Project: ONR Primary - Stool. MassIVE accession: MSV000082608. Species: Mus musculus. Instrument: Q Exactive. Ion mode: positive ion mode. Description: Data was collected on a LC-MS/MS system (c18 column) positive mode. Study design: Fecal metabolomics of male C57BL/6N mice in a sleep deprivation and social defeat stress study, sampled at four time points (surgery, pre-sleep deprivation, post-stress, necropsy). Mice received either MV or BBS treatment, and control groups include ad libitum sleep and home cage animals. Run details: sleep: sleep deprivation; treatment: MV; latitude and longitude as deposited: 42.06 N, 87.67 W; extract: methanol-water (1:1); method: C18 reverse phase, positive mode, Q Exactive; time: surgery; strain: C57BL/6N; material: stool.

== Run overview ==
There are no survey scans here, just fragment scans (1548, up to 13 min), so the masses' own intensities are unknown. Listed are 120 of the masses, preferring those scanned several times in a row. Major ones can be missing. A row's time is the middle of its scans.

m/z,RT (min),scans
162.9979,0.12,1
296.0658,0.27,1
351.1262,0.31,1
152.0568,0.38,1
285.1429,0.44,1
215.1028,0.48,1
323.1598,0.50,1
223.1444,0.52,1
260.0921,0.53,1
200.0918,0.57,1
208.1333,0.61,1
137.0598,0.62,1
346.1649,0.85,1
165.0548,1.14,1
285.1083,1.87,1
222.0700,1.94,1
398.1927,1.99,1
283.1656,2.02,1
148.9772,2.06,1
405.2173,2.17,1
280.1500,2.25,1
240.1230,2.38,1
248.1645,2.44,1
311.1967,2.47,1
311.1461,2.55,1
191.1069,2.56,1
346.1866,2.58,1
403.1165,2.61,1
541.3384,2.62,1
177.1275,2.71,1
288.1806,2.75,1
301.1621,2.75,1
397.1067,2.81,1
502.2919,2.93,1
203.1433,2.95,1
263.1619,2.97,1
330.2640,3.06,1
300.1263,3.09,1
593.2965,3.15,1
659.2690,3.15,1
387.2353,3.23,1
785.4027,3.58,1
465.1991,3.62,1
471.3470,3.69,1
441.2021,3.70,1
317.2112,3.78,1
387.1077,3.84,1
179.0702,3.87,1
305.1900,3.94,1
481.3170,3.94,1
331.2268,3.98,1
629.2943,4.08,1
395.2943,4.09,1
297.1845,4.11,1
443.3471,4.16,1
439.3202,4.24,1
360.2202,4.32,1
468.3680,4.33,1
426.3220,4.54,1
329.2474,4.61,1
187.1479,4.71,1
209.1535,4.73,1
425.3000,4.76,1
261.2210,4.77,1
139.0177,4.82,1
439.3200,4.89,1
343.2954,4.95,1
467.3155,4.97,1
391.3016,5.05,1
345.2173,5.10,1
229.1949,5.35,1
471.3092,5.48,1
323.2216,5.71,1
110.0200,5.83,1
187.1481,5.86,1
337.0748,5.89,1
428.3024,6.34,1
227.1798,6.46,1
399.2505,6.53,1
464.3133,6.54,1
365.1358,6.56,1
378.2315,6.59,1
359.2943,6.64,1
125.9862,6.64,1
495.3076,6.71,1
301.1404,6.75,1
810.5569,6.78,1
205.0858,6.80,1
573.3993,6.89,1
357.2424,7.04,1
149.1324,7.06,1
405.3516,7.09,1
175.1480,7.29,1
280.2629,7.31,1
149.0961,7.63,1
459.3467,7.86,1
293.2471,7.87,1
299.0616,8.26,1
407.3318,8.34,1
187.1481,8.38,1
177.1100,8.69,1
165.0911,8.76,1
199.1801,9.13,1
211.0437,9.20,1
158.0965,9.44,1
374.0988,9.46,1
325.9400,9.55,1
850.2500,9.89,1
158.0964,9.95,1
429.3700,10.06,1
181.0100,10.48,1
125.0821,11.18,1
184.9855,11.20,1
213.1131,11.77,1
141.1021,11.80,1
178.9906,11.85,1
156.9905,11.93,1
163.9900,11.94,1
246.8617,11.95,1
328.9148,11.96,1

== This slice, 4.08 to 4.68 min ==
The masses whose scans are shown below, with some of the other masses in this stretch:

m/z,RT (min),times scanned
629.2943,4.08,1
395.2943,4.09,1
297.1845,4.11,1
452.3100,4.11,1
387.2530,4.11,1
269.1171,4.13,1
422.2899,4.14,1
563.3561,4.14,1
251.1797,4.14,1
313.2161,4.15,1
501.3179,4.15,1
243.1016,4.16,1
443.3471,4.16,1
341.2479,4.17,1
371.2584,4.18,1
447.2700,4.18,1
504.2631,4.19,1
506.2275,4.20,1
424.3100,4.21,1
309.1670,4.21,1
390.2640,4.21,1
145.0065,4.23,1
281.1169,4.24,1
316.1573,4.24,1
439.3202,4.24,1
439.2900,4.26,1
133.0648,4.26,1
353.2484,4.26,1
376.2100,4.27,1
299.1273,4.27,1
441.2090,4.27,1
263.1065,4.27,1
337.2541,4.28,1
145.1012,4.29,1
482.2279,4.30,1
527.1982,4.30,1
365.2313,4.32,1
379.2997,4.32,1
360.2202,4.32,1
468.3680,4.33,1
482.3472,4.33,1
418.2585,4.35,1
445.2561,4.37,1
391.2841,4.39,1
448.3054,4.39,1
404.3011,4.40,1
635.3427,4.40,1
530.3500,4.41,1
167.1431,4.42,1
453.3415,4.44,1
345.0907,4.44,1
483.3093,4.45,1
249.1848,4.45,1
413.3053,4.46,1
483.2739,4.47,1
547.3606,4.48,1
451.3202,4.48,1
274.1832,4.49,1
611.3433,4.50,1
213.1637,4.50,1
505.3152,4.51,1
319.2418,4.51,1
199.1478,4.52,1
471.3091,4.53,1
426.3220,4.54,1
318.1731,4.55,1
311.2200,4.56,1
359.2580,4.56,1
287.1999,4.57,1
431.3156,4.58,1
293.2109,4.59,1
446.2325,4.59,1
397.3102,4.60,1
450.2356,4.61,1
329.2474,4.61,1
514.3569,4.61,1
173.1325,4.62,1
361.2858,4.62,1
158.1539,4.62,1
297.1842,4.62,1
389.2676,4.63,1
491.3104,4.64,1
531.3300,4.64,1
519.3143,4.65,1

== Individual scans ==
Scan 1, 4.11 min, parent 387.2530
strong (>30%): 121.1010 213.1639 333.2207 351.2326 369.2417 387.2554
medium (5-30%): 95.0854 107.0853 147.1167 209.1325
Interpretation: Formula C24H34O4, ion [M+H]+. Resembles Bufalin (CC12CCC(O)CC1CCC1C2CCC2(C)C(c3ccc(=O)oc3)CCC12O) but not peak for peak; possibly an isomer.
Peak assignments: 95.0854 = C7H11+; 107.0853 = C8H11+; 121.1010 = C9H13+; 147.1167 = C11H15+; 209.1325 = C16H17+; 213.1639 = C16H21+; 333.2207 = C24H29O+ (3 H2O lost); 351.2326 = C24H31O2+ (2 H2O lost); 369.2417 = C24H33O3+ (H2O lost); 387.2554 = C24H35O4+ precursor

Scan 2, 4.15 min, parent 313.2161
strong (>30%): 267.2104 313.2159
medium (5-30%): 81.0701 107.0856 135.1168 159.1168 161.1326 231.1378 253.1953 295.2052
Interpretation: The ion is C21H29O2+.
Peak assignments: 81.0701 = C6H9+; 107.0856 = C8H11+; 135.1168 = C10H15+; 159.1168 = C12H15+; 161.1326 = C12H17+; 231.1378 = C15H19O2+ (C6H10 lost); 253.1953 = C19H25+ (C2H4O2 lost); 267.2104 = C20H27+ (CH2O2 lost); 295.2052 = C21H27O+ (H2O lost); 313.2159 = C21H29O2+ precursor

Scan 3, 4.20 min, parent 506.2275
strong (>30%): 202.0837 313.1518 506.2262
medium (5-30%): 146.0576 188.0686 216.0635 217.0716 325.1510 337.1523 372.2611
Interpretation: Likely formula C26H33N3O6 ([M+Na]+, ion C26H33N3NaO6+).
Peak assignments: 146.0576 = C7H9NNaO+; 188.0686 = C9H11NNaO2+; 202.0837 = C10H13NNaO2+; 216.0635 = C10H11NNaO3+; 217.0716 = C9H13O6+; 313.1518 = C16H22N2NaO3+; 325.1510 = C17H22N2NaO3+; 337.1523 = C18H22N2NaO3+; 506.2262 = C26H33N3NaO6+ precursor

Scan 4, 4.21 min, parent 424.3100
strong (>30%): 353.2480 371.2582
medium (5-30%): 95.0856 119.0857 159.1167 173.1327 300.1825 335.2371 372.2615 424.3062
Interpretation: Small ions: 173.1327 C13H17+, 159.1167 C12H15+, 119.0857 C9H11+, 95.0856 C7H11+.

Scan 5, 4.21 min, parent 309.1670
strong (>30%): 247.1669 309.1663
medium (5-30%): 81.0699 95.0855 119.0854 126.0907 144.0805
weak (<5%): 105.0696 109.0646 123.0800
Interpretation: Likely formula C15H26O5 ([M+Na]+, ion C15H26NaO5+).
Peak assignments: 81.0699 = C6H9+; 95.0855 = C7H11+; 105.0696 = C8H9+; 109.0646 = C7H9O+; 119.0854 = C9H11+; 123.0800 = C8H11O+; 247.1669 = C14H24NaO2+ (CH2O3 lost); 309.1663 = C15H26NaO5+ precursor

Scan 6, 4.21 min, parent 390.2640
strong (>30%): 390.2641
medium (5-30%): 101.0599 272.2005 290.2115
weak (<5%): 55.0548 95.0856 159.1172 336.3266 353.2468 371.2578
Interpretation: Ion formula probably C23H36NO4+.
Peak assignments: 55.0548 = C4H7+; 95.0856 = C7H11+; 101.0599 = C5H9O2+; 159.1172 = C12H15+; 272.2005 = C18H26NO+; 290.2115 = C18H28NO2+; 390.2641 = C23H36NO4+ precursor

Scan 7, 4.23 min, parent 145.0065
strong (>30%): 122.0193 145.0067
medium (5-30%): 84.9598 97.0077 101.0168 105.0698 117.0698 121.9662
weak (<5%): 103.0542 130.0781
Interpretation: Losses from the precursor: CO2 to 101.0168.

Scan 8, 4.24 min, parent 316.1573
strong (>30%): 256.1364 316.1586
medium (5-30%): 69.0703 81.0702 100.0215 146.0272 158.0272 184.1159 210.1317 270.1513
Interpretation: Ion formula probably C15H26NO4S+. This scan alone may not settle the call.
Peak assignments: 69.0703 = C5H9+; 81.0702 = C6H9+; 100.0215 = C4H6NS+; 146.0272 = C5H8NO2S+; 158.0272 = C6H8NO2S+; 184.1159 = C10H18NS+; 210.1317 = C12H20NS+; 256.1364 = C13H22NO2S+ (C2H4O2 lost); 270.1513 = C14H24NO2S+ (CH2O2 lost); 316.1586 = C15H26NO4S+ precursor

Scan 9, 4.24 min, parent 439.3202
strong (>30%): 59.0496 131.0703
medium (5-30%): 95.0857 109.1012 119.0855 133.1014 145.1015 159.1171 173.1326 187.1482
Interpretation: The ion is C29H43O3+. This scan alone may not settle the call.
Peak assignments: 59.0496 = C3H7O+; 95.0857 = C7H11+; 109.1012 = C8H13+; 119.0855 = C9H11+; 131.0703 = C6H11O3+; 133.1014 = C10H13+; 145.1015 = C11H13+; 159.1171 = C12H15+; 173.1326 = C13H17+; 187.1482 = C14H19+

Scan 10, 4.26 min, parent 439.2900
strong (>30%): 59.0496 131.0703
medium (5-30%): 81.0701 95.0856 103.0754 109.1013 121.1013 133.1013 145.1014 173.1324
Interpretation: Tentative formulas, best first: C21H43O9+ 0.77. If right, neutral C21H42O9, [M+H]+. Under C21H43O9+: fragment formulas: 173.1324 C13H17+, 145.1014 C11H13+, 133.1013 C10H13+, 131.0703 C6H11O3+, 121.1013 C9H13+, 109.1013 C8H13+, 103.0754 C5H11O2+, 95.0856 C7H11+, 81.0701 C6H9+, 59.0496 C3H7O+.

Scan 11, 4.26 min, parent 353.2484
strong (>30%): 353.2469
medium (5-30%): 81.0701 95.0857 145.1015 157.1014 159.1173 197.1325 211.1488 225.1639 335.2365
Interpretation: Small ions: 159.1173 C12H15+, 157.1014 C12H13+, 145.1015 C11H13+, 95.0857 C7H11+, 81.0701 C6H9+.

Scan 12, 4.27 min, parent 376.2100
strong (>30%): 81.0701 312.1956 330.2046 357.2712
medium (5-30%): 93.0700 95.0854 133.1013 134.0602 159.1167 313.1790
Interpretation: Ion formula probably C21H30NO5+. This scan alone may not settle the call.
Peak assignments: 81.0701 = C6H9+; 93.0700 = C7H9+; 95.0854 = C7H11+; 133.1013 = C10H13+; 134.0602 = C8H8NO+; 159.1167 = C12H15+; 312.1956 = C20H26NO2+ (CH2O2 + H2O lost); 313.1790 = C20H25O3+ (CH5NO2 lost)

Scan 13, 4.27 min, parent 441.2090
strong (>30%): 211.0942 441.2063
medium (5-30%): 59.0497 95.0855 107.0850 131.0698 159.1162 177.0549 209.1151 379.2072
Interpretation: Tentative formulas, best first: C20H34NaO9+ 0.10. Small ions: 159.1162 C12H15+, 107.0850 C8H11+, 95.0855 C7H11+, 59.0497 C3H7O+.

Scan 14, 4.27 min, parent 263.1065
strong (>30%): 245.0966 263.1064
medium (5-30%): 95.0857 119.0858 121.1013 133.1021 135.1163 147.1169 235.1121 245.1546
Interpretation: The ion is C18H15O2+.

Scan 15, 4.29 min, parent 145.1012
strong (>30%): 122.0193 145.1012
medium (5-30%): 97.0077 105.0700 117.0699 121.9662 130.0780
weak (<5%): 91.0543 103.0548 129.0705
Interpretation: The ion is C11H13+.

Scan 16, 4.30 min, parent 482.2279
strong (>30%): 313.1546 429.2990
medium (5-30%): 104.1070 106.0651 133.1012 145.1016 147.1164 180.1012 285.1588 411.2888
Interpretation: Small ions: 147.1164 C11H15+, 145.1016 C11H13+, 133.1012 C10H13+, 106.0651 C7H8N+, 104.1070 C5H14NO+.

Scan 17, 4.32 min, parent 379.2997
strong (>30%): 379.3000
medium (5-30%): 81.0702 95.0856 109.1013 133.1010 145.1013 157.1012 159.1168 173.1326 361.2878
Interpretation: The ion is C27H39O+. Class: Steroids and steroid derivatives.
Peak assignments: 81.0702 = C6H9+; 95.0856 = C7H11+; 109.1013 = C8H13+; 133.1010 = C10H13+; 145.1013 = C11H13+; 157.1012 = C12H13+; 159.1168 = C12H15+; 173.1326 = C13H17+; 361.2878 = C27H37+ (H2O lost); 379.3000 = C27H39O+ precursor

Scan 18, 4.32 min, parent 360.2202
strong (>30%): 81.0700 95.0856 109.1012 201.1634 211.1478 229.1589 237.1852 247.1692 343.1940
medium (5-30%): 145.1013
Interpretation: Ion formula probably C18H34NO4S+.
Peak assignments: 81.0700 = C6H9+; 95.0856 = C7H11+; 109.1012 = C8H13+; 145.1013 = C11H13+; 201.1634 = C15H21+; 211.1478 = C16H19+; 229.1589 = C16H21O+; 237.1852 = C15H25O2+; 247.1692 = C16H23O2+; 343.1940 = C18H31O4S+ (NH3 lost)

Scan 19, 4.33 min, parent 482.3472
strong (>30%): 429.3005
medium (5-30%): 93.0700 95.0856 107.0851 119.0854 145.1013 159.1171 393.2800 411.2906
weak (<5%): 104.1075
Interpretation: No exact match. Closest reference: trihydroxycholestanoic acid, CC(CCCC(C)C1CCC2C3C(O)CC4CC(O)CCC4(C)C3CC(O)C12C)C(=O)O ([M+NH4]+ 468.3684), shifted by +13.9793 (+O -H2). Ion C27H48NO6+, neutral C27H44O6. Treat the relationship as a lead only.
Peak assignments: 93.0700 = C7H9+; 95.0856 = C7H11+; 107.0851 = C8H11+; 119.0854 = C9H11+; 145.1013 = C11H13+; 159.1171 = C12H15+; 393.2800 = C27H37O2+; 411.2906 = C27H39O3+; 429.3005 = C27H41O4+ (2 H2O + NH3 lost)

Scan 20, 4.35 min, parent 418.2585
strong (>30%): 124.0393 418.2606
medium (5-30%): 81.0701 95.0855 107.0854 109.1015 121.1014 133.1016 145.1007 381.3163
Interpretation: Tentative formulas, best first: C24H36NO5+ 0.89. Under C24H36NO5+: fragment formulas: 145.1007 C11H13+, 133.1016 C10H13+, 121.1014 C9H13+, 109.1015 C8H13+, 107.0854 C8H11+, 95.0855 C7H11+, 81.0701 C6H9+.

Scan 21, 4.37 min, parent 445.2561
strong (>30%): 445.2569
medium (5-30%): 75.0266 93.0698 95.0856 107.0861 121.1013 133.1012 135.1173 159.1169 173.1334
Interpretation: Ion formula probably C24H38NaO6+.
Peak assignments: 93.0698 = C7H9+; 95.0856 = C7H11+; 107.0861 = C8H11+; 121.1013 = C9H13+; 133.1012 = C10H13+; 135.1173 = C10H15+; 159.1169 = C12H15+; 173.1334 = C13H17+; 445.2569 = C24H38NaO6+ precursor

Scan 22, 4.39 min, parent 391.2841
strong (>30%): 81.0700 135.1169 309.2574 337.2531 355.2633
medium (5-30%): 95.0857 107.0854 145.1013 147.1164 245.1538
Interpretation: Likely formula C24H38O4 ([M+H]+, ion C24H39O4+). Class: Steroids and steroid derivatives.
Peak assignments: 81.0700 = C6H9+; 95.0857 = C7H11+; 107.0854 = C8H11+; 135.1169 = C10H15+; 145.1013 = C11H13+; 147.1164 = C11H15+; 245.1538 = C16H21O2+; 309.2574 = C23H33+; 337.2531 = C24H33O+ (3 H2O lost); 355.2633 = C24H35O2+ (2 H2O lost)

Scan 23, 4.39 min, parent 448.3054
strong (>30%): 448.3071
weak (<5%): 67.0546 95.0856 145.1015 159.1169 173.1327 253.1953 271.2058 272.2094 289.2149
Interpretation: The ion is C26H42NO5+.
Peak assignments: 67.0546 = C5H7+; 95.0856 = C7H11+; 145.1015 = C11H13+; 159.1169 = C12H15+; 173.1327 = C13H17+; 253.1953 = C19H25+; 271.2058 = C19H27O+; 448.3071 = C26H42NO5+ precursor

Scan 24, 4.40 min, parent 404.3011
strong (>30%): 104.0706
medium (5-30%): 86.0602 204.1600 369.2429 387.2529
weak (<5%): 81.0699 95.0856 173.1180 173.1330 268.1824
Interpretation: Tentative formulas, best first: C21H42NO6+ 0.69. Small ions: 104.0706 C4H10NO2+, 86.0602 C4H8NO+.

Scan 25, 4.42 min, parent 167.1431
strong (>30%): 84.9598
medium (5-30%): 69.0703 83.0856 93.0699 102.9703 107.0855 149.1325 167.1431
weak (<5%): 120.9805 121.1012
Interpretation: The ion is C11H19O+. Some main peaks are unassigned, so the spectrum may be mixed.

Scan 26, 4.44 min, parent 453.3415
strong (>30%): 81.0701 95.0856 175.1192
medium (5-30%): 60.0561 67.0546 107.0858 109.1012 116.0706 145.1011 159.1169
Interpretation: Small ions: 159.1169 C12H15+, 145.1011 C11H13+, 116.0706 C5H10NO2+, 109.1012 C8H13+, 107.0858 C8H11+, 95.0856 C7H11+, 81.0701 C6H9+, 67.0546 C5H7+.

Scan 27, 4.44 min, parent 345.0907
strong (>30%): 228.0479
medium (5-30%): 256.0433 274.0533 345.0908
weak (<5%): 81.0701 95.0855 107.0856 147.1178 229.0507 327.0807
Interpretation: Likely formula C17H16N2O4S ([M+H]+, ion C17H17N2O4S+). This scan alone may not settle the call.
Peak assignments: 228.0479 = C13H10NOS+; 256.0433 = C14H10NO2S+ (C3H7NO2 lost); 274.0533 = C14H12NO3S+ (C3H5NO lost); 345.0908 = C17H17N2O4S+ precursor

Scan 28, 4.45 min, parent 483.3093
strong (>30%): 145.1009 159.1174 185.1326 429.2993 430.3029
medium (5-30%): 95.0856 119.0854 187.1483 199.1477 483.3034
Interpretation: Ion formula probably C30H43O5+. This ion alone may not settle the call.
Peak assignments: 95.0856 = C7H11+; 119.0854 = C9H11+; 145.1009 = C11H13+; 159.1174 = C12H15+; 185.1326 = C14H17+; 187.1483 = C14H19+; 199.1477 = C15H19+; 429.2993 = C27H41O4+ (C3H2O lost)

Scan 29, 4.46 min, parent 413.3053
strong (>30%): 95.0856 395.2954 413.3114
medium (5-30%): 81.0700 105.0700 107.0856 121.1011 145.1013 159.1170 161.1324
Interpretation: Losses from the precursor: H2O to 395.2954. Small ions: 161.1324 C12H17+, 159.1170 C12H15+, 145.1013 C11H13+, 121.1011 C9H13+, 107.0856 C8H11+, 105.0700 C8H9+, 95.0856 C7H11+, 81.0700 C6H9+.

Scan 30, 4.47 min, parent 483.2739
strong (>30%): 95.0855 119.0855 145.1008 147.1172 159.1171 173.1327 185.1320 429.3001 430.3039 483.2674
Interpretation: The ion is C29H39O6+.
Peak assignments: 95.0855 = C7H11+; 119.0855 = C9H11+; 145.1008 = C11H13+; 147.1172 = C11H15+; 159.1171 = C12H15+; 173.1327 = C13H17+; 185.1320 = C14H17+

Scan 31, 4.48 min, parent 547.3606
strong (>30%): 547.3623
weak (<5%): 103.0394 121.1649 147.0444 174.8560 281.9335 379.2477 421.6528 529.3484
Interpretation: Ion formula probably C30H52NaO7+.
Peak assignments: 103.0394 = C4H7O3+; 147.0444 = C9H7O2+; 379.2477 = C22H35O5+; 529.3484 = C30H50NaO6+ (H2O lost); 547.3623 = C30H52NaO7+ precursor

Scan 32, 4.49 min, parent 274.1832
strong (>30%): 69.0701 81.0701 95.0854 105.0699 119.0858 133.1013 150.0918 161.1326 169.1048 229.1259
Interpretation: The ion is C14H28NO2S+. This scan alone may not settle the call.
Peak assignments: 69.0701 = C5H9+; 81.0701 = C6H9+; 95.0854 = C7H11+; 105.0699 = C8H9+; 119.0858 = C9H11+; 133.1013 = C10H13+; 150.0918 = C9H12NO+; 161.1326 = C12H17+; 169.1048 = C10H17S+; 229.1259 = C12H21O2S+ (C2H7N lost)

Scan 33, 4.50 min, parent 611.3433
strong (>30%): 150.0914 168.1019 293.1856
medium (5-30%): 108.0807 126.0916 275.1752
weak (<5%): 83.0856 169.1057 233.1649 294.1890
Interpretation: Ion formula probably C33H47N4O7+.
Peak assignments: 108.0807 = C7H10N+; 126.0916 = C7H12NO+; 150.0914 = C9H12NO+; 168.1019 = C9H14NO2+; 275.1752 = C16H23N2O2+; 293.1856 = C16H25N2O3+

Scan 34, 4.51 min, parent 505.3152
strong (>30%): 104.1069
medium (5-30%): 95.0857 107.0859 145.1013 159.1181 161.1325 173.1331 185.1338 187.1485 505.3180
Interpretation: Ion formula probably C29H45O7+. This ion alone may not settle the call. Some main peaks are unassigned, so the spectrum may be mixed.

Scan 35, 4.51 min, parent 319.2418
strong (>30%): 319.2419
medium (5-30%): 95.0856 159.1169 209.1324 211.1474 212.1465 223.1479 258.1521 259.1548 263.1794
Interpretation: Ion formula probably C24H31+. This scan alone may not settle the call.
Peak assignments: 95.0856 = C7H11+; 159.1169 = C12H15+; 209.1324 = C16H17+; 211.1474 = C16H19+; 223.1479 = C17H19+ (C7H12 lost); 263.1794 = C20H23+ (C4H8 lost); 319.2419 = C24H31+ precursor

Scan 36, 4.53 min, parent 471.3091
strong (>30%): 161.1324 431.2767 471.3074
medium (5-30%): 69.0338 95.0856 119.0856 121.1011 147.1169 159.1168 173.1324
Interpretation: Tentative formulas, best first: C22H48O8P+ 0.18. Small ions: 173.1324 C13H17+, 161.1324 C12H17+, 159.1168 C12H15+, 147.1169 C11H15+, 121.1011 C9H13+, 119.0856 C9H11+, 95.0856 C7H11+, 69.0338 C4H5O+.

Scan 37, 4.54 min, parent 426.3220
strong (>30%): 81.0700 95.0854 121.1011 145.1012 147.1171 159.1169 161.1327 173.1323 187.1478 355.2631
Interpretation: [M+NH4]+ of C24H40O5, probably Muricholic acid, CC(CCC(=O)O)C1CCC2C3C(O)C(O)C4CC(O)CCC4(C)C3CCC12C.
Possible structures for C24H40O5 [M+NH4]+ (probability): 0.71 Muricholic acid, CC(CCC(=O)O)C1CCC2C3C(O)C(O)C4CC(O)CCC4(C)C3CCC12C; 0.05 CC(CCC(=O)O)C1CCC2C3C(O)CC4CC(O)CCC4(C)C3C(O)CC12C; 0.24 none of these
Peak assignments: 81.0700 = C6H9+; 95.0854 = C7H11+; 121.1011 = C9H13+; 145.1012 = C11H13+; 147.1171 = C11H15+; 159.1169 = C12H15+; 161.1327 = C12H17+; 173.1323 = C13H17+; 187.1478 = C14H19+; 355.2631 = C24H35O2+

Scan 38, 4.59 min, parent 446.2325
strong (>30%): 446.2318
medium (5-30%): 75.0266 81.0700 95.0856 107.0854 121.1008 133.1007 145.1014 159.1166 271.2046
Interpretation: Small ions: 159.1166 C12H15+, 145.1014 C11H13+, 133.1007 C10H13+, 121.1008 C9H13+, 107.0854 C8H11+, 95.0856 C7H11+, 81.0700 C6H9+.

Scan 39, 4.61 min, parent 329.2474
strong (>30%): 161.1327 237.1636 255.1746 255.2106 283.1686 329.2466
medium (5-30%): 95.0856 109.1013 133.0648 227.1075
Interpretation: The ion is C22H33O2+. This scan alone may not settle the call.
Peak assignments: 95.0856 = C7H11+; 109.1013 = C8H13+; 133.0648 = C9H9O+; 161.1327 = C12H17+; 255.1746 = C18H23O+ (C4H10O lost); 255.2106 = C19H27+ (C3H6O2 lost); 329.2466 = C22H33O2+ precursor

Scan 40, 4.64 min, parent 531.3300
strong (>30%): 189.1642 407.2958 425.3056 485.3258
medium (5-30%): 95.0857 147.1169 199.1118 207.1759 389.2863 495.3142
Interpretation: Ion formula probably C31H47O7+.
Peak assignments: 95.0857 = C7H11+; 147.1169 = C11H15+; 189.1642 = C14H21+; 199.1118 = C14H15O+; 407.2958 = C28H39O2+; 425.3056 = C28H41O3+; 485.3258 = C30H45O5+ (CH2O2 lost)

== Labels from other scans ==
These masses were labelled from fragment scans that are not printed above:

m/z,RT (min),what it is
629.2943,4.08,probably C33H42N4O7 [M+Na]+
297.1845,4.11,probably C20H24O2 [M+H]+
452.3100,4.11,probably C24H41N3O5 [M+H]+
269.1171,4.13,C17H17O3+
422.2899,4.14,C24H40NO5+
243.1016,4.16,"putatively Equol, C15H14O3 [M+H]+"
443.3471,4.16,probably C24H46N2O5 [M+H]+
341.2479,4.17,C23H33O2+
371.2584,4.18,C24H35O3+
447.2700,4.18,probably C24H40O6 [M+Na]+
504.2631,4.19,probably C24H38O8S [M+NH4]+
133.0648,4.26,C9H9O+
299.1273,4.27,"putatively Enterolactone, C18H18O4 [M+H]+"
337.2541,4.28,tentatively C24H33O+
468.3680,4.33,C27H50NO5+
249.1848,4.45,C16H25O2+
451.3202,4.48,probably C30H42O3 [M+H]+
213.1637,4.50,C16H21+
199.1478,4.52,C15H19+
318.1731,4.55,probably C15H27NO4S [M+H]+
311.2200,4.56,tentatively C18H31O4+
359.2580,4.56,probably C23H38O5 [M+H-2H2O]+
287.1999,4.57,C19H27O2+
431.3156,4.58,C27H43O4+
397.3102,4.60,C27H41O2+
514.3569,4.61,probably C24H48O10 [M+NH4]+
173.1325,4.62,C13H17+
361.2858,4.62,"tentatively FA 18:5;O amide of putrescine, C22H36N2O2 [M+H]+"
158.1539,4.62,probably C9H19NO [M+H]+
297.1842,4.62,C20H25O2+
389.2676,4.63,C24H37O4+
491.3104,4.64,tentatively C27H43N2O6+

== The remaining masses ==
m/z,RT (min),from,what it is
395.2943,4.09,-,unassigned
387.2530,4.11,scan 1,"tentatively Bufalin or an isomer, C24H34O4 [M+H]+"
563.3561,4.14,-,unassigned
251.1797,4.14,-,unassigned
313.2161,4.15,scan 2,C21H29O2+
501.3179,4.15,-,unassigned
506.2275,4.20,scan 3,probably C26H33N3O6 [M+Na]+
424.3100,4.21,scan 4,unassigned
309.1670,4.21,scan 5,probably C15H26O5 [M+Na]+
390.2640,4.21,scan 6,tentatively C23H36NO4+
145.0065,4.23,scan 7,unassigned
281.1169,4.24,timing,probably [M+H-H2O]+ of the molecule that gives 299.1273 (putatively Enterolactone)
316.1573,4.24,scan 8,tentatively C15H26NO4S+
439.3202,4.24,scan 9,probably C29H43O3+
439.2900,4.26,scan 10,unassigned
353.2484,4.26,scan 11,unassigned
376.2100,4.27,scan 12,tentatively C21H30NO5+
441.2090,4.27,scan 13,unassigned
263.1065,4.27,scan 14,probably C18H15O2+
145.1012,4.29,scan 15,probably C11H13+
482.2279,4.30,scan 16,unassigned
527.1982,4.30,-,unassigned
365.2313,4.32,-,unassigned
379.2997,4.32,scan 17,C27H39O+
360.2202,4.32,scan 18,tentatively C18H34NO4S+
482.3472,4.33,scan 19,probably C27H44O6 [M+NH4]+
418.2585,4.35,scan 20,unassigned
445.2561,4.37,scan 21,tentatively C24H38NaO6+
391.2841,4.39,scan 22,probably C24H38O4 [M+H]+
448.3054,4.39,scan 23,C26H42NO5+
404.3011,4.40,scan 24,unassigned
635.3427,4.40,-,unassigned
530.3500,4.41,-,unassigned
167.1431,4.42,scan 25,probably C11H19O+ (the spectrum may be mixed)
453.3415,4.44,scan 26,unassigned
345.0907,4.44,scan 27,probably C17H16N2O4S [M+H]+
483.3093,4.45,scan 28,tentatively C30H43O5+
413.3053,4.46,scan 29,unassigned
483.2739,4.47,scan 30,C29H39O6+
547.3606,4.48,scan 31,tentatively C30H52NaO7+
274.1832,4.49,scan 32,probably C14H28NO2S+
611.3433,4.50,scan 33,tentatively C33H47N4O7+
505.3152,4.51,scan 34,tentatively C29H45O7+ (the spectrum may be mixed)
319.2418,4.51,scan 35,tentatively C24H31+
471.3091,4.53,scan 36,unassigned
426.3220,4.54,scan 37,"likely Muricholic acid, C24H40O5 [M+NH4]+"
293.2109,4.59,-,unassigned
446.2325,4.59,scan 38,unassigned
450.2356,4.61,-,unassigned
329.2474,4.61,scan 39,probably C22H33O2+
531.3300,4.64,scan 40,tentatively C31H47O7+
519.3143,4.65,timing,probably [M+Na]+ of the molecule that gives 514.3569 (C24H48O10)

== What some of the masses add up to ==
- At 4.27 min, 2 masses probably come from one molecule, putatively Enterolactone (C18H18O4): 299.1273 [M+H]+ and 281.1169 [M+H-H2O]+.
- At 4.61 min, 2 masses probably come from one molecule, C24H48O10: 514.3569 [M+NH4]+ and 519.3143 [M+Na]+.